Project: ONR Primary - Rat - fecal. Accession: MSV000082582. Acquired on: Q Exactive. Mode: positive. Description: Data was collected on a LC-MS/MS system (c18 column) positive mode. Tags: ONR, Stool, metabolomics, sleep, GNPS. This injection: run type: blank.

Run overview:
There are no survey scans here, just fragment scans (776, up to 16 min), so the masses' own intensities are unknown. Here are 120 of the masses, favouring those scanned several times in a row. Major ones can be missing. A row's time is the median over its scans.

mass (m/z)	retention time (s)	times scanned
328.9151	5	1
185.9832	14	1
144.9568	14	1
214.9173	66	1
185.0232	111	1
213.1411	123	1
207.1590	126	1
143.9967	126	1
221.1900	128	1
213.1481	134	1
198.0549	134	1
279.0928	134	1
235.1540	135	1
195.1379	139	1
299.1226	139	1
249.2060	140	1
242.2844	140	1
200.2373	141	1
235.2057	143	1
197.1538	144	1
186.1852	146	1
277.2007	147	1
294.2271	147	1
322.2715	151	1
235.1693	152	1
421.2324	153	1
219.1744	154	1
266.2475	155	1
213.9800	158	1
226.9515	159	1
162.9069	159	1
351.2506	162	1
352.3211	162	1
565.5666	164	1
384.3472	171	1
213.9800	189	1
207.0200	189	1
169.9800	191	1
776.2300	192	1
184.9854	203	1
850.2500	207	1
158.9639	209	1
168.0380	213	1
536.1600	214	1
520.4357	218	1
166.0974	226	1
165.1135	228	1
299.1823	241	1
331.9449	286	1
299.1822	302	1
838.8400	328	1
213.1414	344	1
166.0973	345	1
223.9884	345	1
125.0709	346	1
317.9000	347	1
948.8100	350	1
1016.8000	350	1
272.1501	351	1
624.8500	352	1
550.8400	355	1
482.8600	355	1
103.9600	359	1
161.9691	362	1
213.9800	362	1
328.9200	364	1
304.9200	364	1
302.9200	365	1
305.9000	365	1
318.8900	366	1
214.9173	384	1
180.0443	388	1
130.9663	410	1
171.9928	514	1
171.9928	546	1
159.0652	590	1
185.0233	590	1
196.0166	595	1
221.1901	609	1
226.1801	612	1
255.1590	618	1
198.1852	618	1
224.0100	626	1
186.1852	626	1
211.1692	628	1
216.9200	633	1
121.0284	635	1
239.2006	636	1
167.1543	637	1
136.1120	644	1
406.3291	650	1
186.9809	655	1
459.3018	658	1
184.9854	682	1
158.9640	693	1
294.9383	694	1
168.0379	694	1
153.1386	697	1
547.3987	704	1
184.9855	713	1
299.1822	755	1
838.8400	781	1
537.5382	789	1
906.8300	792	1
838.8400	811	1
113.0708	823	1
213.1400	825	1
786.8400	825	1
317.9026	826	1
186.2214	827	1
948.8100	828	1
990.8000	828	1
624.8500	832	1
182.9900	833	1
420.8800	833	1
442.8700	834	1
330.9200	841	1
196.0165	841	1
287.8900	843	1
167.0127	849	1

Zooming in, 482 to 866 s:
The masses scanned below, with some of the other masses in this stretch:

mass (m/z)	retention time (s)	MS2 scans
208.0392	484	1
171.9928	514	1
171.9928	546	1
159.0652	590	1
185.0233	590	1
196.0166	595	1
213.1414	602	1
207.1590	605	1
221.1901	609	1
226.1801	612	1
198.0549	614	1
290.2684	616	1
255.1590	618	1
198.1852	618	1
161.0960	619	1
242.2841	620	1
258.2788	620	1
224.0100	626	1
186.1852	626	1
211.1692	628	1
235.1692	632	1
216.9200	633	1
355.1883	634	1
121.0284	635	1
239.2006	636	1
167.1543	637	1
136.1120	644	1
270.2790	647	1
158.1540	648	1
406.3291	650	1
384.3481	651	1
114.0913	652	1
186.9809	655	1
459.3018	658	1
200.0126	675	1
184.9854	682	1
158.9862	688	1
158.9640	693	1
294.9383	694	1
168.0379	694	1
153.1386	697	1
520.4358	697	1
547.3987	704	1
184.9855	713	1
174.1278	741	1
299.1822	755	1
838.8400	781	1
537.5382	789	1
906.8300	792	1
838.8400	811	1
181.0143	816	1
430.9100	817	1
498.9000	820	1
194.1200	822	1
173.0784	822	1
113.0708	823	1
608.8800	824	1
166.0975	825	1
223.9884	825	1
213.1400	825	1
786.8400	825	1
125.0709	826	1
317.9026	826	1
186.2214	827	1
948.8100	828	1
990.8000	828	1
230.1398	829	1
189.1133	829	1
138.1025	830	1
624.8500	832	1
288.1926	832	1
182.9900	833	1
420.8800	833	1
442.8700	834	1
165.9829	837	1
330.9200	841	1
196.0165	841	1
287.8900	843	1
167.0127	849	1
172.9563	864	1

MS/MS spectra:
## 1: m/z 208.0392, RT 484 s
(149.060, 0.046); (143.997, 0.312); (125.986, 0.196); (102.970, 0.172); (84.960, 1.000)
Probably not a sample metabolite as such: calcium adduct ion, CaC7H10N3O2+.

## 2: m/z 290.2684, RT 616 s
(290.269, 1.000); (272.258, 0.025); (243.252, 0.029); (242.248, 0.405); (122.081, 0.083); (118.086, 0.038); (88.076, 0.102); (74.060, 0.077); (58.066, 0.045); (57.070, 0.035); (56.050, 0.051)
Composition C16H36NO3+; not identified further. Class: Organonitrogen compounds.
Assigned peaks:
  m/z 290.269 precursor
  m/z 272.258 C16H34NO2+ loss of H2O
  m/z 242.248 C15H32NO+ loss of CH4O2
  m/z 122.081 C4H12NO3+
  m/z 118.086 C5H12NO2+
  m/z 88.076 C4H10NO+
  m/z 74.060 C3H8NO+
  m/z 58.066 C3H8N+
  m/z 57.070 C4H9+
  m/z 56.050 C3H6N+

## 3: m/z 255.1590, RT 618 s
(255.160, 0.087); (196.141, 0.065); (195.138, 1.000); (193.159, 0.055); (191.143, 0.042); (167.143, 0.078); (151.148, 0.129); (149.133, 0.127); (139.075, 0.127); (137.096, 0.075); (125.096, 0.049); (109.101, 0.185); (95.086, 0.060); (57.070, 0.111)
Composition C14H23O4+; not identified further.
Assigned peaks:
  m/z 255.160 precursor
  m/z 195.138 C12H19O2+ loss of C2H4O2
  m/z 193.159 C13H21O+ loss of CH2O3
  m/z 191.143 C13H19O+ loss of CH2O2 + H2O
  m/z 167.143 C11H19O+ loss of C3H4O3
  m/z 151.148 C11H19+
  m/z 149.133 C11H17+
  m/z 139.075 C8H11O2+
  m/z 137.096 C9H13O+
  m/z 125.096 C8H13O+
  m/z 109.101 C8H13+
  m/z 95.086 C7H11+
  m/z 57.070 C4H9+

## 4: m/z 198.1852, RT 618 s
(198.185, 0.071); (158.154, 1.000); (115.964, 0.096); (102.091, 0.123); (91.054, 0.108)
Best ion formula, uncertain: C12H24NO+.
Assigned peaks:
  m/z 198.185 precursor
  m/z 158.154 C9H20NO+ loss of C3H4
  m/z 102.091 C5H12NO+ loss of C7H12
  m/z 91.054 C7H7+

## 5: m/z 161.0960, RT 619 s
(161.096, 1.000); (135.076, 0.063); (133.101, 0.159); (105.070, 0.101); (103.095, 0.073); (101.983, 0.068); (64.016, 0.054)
Composition C11H13O+; not identified further.
Assigned peaks:
  m/z 161.096 precursor
  m/z 133.101 C10H13+ loss of CO
  m/z 105.070 C8H9+ loss of C3H4O

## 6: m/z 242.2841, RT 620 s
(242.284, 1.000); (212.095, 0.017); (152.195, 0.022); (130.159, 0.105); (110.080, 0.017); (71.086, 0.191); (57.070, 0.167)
Composition C16H36N+; not identified further. Class: Organonitrogen compounds.
Assigned peaks:
  m/z 242.284 precursor
  m/z 130.159 C8H20N+
  m/z 71.086 C5H11+
  m/z 57.070 C4H9+

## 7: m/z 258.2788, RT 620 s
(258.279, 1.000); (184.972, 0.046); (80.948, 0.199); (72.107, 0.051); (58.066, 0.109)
Best ion formula, uncertain: C16H36NO+.

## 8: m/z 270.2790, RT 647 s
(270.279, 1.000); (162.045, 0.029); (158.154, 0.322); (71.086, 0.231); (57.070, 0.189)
Ion C17H36NO+, likely [M+H]+ of C17H35NO; structure open.
Assigned peaks:
  m/z 270.279 precursor
  m/z 158.154 C9H20NO+
  m/z 71.086 C5H11+
  m/z 57.070 C4H9+
Structure candidates for C17H35NO [M+H]+, most likely first:
  0.15 N,N-bis(2-ethylhexyl)formamide, CCCCC(CC)CN(C=O)CC(CC)CCCC
  0.06 N,N-dioctylformamide, CCCCCCCCN(C=O)CCCCCCCC
  0.04 N-octylnonanamide, CCCCCCCCNC(=O)CCCCCCCC
  0.75 not listed

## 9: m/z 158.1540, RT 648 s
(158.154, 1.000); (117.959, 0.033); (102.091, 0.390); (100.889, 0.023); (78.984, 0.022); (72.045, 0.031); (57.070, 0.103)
Ion C9H20NO+, likely [M+H]+ of C9H19NO; structure open.
Assigned peaks:
  m/z 158.154 precursor
  m/z 102.091 C5H12NO+ loss of C4H8
  m/z 72.045 C3H6NO+ loss of C6H14
  m/z 57.070 C4H9+

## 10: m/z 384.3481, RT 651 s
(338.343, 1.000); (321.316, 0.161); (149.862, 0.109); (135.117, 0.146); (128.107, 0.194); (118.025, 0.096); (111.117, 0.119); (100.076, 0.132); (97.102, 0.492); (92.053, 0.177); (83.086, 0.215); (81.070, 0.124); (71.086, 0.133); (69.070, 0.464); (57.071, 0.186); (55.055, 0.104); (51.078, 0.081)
Ion C23H46NO3+, likely [M+H]+ of C23H45NO3; structure open.
Assigned peaks:
  m/z 338.343 C22H44NO+ loss of CH2O2
  m/z 321.316 C22H41O+ loss of CH5NO2
  m/z 135.117 C10H15+
  m/z 128.107 C7H14NO+
  m/z 111.117 C8H15+
  m/z 100.076 C5H10NO+
  m/z 97.102 C7H13+
  m/z 83.086 C6H11+
  m/z 81.070 C6H9+
  m/z 71.086 C5H11+
  m/z 69.070 C5H9+
  m/z 57.071 C4H9+
  m/z 55.055 C4H7+

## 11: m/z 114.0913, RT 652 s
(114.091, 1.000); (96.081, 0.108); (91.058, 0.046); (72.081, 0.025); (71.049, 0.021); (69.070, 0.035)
Ion C6H12NO+, likely [M+H]+ of C6H11NO; structure open.
Assigned peaks:
  m/z 114.091 precursor
  m/z 96.081 C6H10N+ loss of H2O
  m/z 72.081 C4H10N+ loss of C2H2O
  m/z 71.049 C4H7O+ loss of C2H5N
  m/z 69.070 C5H9+ loss of CH3NO
Structure candidates for C6H11NO [M+H]+, most likely first:
  0.34 Caprolactam, OC1=NCCCCC1
  0.66 not listed

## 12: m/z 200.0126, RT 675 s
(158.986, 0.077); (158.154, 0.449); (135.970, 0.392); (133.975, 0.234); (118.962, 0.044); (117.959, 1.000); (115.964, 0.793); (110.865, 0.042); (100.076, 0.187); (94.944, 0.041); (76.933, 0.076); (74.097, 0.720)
Reads as inorganic or metal-containing ion.

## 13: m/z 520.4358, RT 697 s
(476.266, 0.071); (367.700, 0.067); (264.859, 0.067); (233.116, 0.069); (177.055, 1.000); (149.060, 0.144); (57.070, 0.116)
Ion C32H58NO4+, likely [M+NH4]+ of C32H54O4; structure open.
Assigned peaks:
  m/z 233.116 C14H17O3+
  m/z 177.055 C10H9O3+
  m/z 149.060 C9H9O2+
  m/z 57.070 C4H9+

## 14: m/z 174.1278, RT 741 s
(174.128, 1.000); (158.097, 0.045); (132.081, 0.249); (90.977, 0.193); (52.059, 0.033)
Ion C12H16N+, likely [M+H]+ of C12H15N; structure open.
Assigned peaks:
  m/z 174.128 precursor
  m/z 158.097 C11H12N+ loss of CH4
  m/z 132.081 C9H10N+ loss of C3H6
Structure candidates for C12H15N [M+H]+, most likely first:
  0.07 8-propan-2-yl-1,4-dihydroquinoline, CC(C)c1cccc2c1NC=CC2
  0.03 2-methylidene-6-propan-2-yl-1,3-dihydroindole, C=C1Cc2ccc(C(C)C)cc2N1
  0.90 not listed

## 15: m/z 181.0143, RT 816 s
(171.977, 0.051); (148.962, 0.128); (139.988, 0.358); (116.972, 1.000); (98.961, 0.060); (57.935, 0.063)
Reads as inorganic or metal-containing ion.

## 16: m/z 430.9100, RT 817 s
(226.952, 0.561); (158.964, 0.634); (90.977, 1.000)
Reads as salt cluster ion.

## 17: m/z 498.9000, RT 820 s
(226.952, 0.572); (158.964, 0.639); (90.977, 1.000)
Reads as salt cluster ion.

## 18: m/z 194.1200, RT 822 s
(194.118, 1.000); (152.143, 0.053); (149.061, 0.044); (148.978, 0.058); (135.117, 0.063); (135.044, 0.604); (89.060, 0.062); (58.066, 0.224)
Ion C11H16NO2+, likely [M+H]+ of C11H15NO2; structure open.
Assigned peaks:
  m/z 194.118 precursor
  m/z 135.117 C10H15+ loss of CHNO2
  m/z 135.044 C8H7O2+ loss of C3H9N
  m/z 58.066 C3H8N+
Structure candidates for C11H15NO2 [M+H]+, most likely first:
  0.20 Butyl 4-aminobenzoate, CCCCOC(=O)c1ccc(N)cc1
  0.04 pentyl pyridine-4-carboxylate, CCCCCOC(=O)c1ccncc1
  0.76 not listed

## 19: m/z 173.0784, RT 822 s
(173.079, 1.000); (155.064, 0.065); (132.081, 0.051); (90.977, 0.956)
Best ion formula, uncertain: C6H14NaO4+. The call may need more than this one scan.

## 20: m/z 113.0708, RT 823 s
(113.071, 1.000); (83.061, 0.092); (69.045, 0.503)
Tentatively OCCn1ccnc1 or a related isomer (C5H8N2O, [M+H]+). Class: Azoles.
Assigned peaks:
  m/z 113.071 precursor
  m/z 83.061 C4H7N2+ loss of CH2O
  m/z 69.045 C3H5N2+ loss of C2H4O
Structure candidates for C5H8N2O [M+H]+, most likely first:
  0.37 OCCn1ccnc1
  0.63 not listed

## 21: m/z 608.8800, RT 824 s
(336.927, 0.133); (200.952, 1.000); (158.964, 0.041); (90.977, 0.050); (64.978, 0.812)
Reads as inorganic or metal-containing ion.

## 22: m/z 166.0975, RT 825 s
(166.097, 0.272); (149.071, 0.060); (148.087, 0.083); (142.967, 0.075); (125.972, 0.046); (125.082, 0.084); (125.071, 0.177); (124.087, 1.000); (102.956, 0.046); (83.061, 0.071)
Ion C8H12N3O+, likely [M+H]+ of C8H11N3O; structure open.
Assigned peaks:
  m/z 166.097 precursor
  m/z 149.071 C8H9N2O+ loss of NH3
  m/z 148.087 C8H10N3+ loss of H2O
  m/z 125.071 C6H9N2O+ loss of C2H3N
  m/z 124.087 C6H10N3+ loss of C2H2O
  m/z 83.061 C4H7N2+ loss of C4H5NO
Structure candidates for C8H11N3O [M+H]+, most likely first:
  0.09 N-(2,5-dimethylpyrimidin-4-yl)acetamide, CC(=O)Nc1nc(C)ncc1C (in silico)
  0.04 CC(=O)Nc1cnc(C)nc1C (in silico)
  0.04 CC(=O)Nc1nc(C)cnc1C (in silico)
  0.83 not listed

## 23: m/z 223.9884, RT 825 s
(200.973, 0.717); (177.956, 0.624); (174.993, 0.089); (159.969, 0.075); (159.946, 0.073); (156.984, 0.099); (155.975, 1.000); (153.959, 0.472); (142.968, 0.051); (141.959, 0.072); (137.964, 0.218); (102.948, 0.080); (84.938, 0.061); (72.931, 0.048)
Reads as inorganic or metal-containing ion.

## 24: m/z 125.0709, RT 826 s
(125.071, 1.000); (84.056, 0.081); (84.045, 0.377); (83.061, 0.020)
Composition C6H9N2O+; not identified further. Class: Diazines.
Assigned peaks:
  m/z 125.071 precursor
  m/z 84.045 C4H6NO+ loss of C2H3N
  m/z 83.061 C4H7N2+ loss of C2H2O

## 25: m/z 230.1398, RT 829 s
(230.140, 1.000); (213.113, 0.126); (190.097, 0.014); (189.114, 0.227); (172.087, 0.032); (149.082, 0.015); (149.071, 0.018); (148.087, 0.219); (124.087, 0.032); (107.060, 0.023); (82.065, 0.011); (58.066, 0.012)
Composition C12H16N5+; not identified further. Class: Diazines.
Assigned peaks:
  m/z 230.140 precursor
  m/z 213.113 C12H13N4+ loss of NH3
  m/z 189.114 C10H13N4+ loss of C2H3N
  m/z 172.087 C10H10N3+ loss of C2H6N2
  m/z 149.082 C7H9N4+ loss of C5H7N
  m/z 148.087 C8H10N3+ loss of C4H6N2
  m/z 124.087 C6H10N3+
  m/z 107.060 C6H7N2+
  m/z 82.065 C5H8N+
  m/z 58.066 C3H8N+

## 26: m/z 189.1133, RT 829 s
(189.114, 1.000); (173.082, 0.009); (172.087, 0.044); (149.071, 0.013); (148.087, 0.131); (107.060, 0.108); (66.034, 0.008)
Composition C10H13N4+; not identified further. Possibly formed in the source.
Assigned peaks:
  m/z 189.114 precursor
  m/z 173.082 C9H9N4+ loss of CH4
  m/z 172.087 C10H10N3+ loss of NH3
  m/z 148.087 C8H10N3+ loss of C2H3N
  m/z 107.060 C6H7N2+ loss of C4H6N2
  m/z 66.034 C4H4N+

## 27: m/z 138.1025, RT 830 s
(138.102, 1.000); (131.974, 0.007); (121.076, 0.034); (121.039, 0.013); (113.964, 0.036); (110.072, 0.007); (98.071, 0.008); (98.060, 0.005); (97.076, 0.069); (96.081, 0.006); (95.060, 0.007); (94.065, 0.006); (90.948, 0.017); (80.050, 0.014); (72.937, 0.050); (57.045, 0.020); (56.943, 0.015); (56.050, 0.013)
Composition C7H12N3+; not identified further.
Assigned peaks:
  m/z 138.102 precursor
  m/z 121.076 C7H9N2+ loss of NH3
  m/z 110.072 C5H8N3+ loss of C2H4
  m/z 98.071 C4H8N3+ loss of C3H4
  m/z 97.076 C5H9N2+ loss of C2H3N
  m/z 96.081 C6H10N+ loss of CH2N2
  m/z 95.060 C5H7N2+ loss of C2H5N
  m/z 94.065 C6H8N+ loss of CH4N2
  m/z 80.050 C5H6N+ loss of C2H6N2
  m/z 57.045 C2H5N2+ loss of C5H7N
  m/z 56.050 C3H6N+ loss of C4H6N2

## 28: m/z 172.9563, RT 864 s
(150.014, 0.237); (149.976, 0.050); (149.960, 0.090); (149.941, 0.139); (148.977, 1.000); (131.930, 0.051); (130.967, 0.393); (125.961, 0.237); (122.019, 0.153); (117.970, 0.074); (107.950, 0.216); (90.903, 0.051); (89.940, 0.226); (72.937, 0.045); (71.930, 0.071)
Reads as inorganic or metal-containing ion.

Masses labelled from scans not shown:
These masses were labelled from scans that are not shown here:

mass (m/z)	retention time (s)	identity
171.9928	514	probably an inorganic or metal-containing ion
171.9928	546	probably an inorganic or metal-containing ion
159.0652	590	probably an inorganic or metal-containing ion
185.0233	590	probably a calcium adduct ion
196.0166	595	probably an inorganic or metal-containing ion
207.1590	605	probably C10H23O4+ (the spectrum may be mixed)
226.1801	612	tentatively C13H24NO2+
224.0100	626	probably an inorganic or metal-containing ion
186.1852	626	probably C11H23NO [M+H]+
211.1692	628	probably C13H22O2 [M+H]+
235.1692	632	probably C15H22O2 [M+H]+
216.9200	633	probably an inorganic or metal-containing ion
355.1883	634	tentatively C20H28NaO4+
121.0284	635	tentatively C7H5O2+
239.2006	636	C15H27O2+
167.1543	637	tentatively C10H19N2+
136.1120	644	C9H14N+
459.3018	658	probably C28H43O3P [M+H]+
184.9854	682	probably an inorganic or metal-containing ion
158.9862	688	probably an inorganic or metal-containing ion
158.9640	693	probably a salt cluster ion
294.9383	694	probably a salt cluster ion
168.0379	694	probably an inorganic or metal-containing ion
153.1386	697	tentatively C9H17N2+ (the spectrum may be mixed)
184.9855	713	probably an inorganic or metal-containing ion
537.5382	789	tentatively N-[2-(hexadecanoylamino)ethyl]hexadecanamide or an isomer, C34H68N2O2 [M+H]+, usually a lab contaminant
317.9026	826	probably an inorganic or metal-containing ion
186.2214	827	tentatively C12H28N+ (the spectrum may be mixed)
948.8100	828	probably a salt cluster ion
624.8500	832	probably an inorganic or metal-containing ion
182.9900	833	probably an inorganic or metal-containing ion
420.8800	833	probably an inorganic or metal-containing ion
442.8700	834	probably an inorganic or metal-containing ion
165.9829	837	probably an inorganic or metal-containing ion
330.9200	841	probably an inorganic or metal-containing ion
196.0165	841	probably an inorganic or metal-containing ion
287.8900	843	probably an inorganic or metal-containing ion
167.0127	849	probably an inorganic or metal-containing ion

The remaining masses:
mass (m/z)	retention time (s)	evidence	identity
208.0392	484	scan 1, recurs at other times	probably a calcium adduct ion (perhaps background, or a peak's tail)
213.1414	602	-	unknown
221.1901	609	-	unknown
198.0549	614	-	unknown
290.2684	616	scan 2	C16H36NO3+
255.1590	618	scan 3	C14H23O4+
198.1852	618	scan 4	tentatively C12H24NO+
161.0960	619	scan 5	C11H13O+
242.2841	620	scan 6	C16H36N+
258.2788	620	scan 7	tentatively C16H36NO+
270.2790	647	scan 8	probably C17H35NO [M+H]+
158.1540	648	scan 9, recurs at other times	probably C9H19NO [M+H]+ (perhaps background, or a peak's tail)
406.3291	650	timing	probably [M+Na]+ of the molecule that gives 384.3481 (C23H45NO3)
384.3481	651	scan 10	probably C23H45NO3 [M+H]+
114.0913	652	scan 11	probably C6H11NO [M+H]+
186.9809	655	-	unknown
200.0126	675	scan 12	probably an inorganic or metal-containing ion
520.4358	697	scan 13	probably C32H54O4 [M+NH4]+
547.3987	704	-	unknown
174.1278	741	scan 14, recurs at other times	probably C12H15N [M+H]+ (perhaps background, or a peak's tail)
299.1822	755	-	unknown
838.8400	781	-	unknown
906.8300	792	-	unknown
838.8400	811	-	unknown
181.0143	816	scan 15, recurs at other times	probably an inorganic or metal-containing ion (perhaps background, or a peak's tail)
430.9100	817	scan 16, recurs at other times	probably a salt cluster ion (perhaps background, or a peak's tail)
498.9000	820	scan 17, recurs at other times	probably a salt cluster ion (perhaps background, or a peak's tail)
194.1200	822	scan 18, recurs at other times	probably C11H15NO2 [M+H]+ (perhaps background, or a peak's tail)
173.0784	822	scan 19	tentatively C6H14NaO4+
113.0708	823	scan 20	tentatively OCCn1ccnc1 or an isomer, C5H8N2O [M+H]+
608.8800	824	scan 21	probably an inorganic or metal-containing ion
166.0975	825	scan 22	probably C8H11N3O [M+H]+
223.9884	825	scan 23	probably an inorganic or metal-containing ion
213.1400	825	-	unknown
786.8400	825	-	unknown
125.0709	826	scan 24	C6H9N2O+
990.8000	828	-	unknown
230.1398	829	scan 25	C12H16N5+
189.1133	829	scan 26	C10H13N4+
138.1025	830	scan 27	C7H12N3+
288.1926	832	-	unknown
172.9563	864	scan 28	probably an inorganic or metal-containing ion

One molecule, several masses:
- At 651 s, 2 masses probably come from one molecule, C23H45NO3: 384.3481 [M+H]+ and 406.3291 [M+Na]+.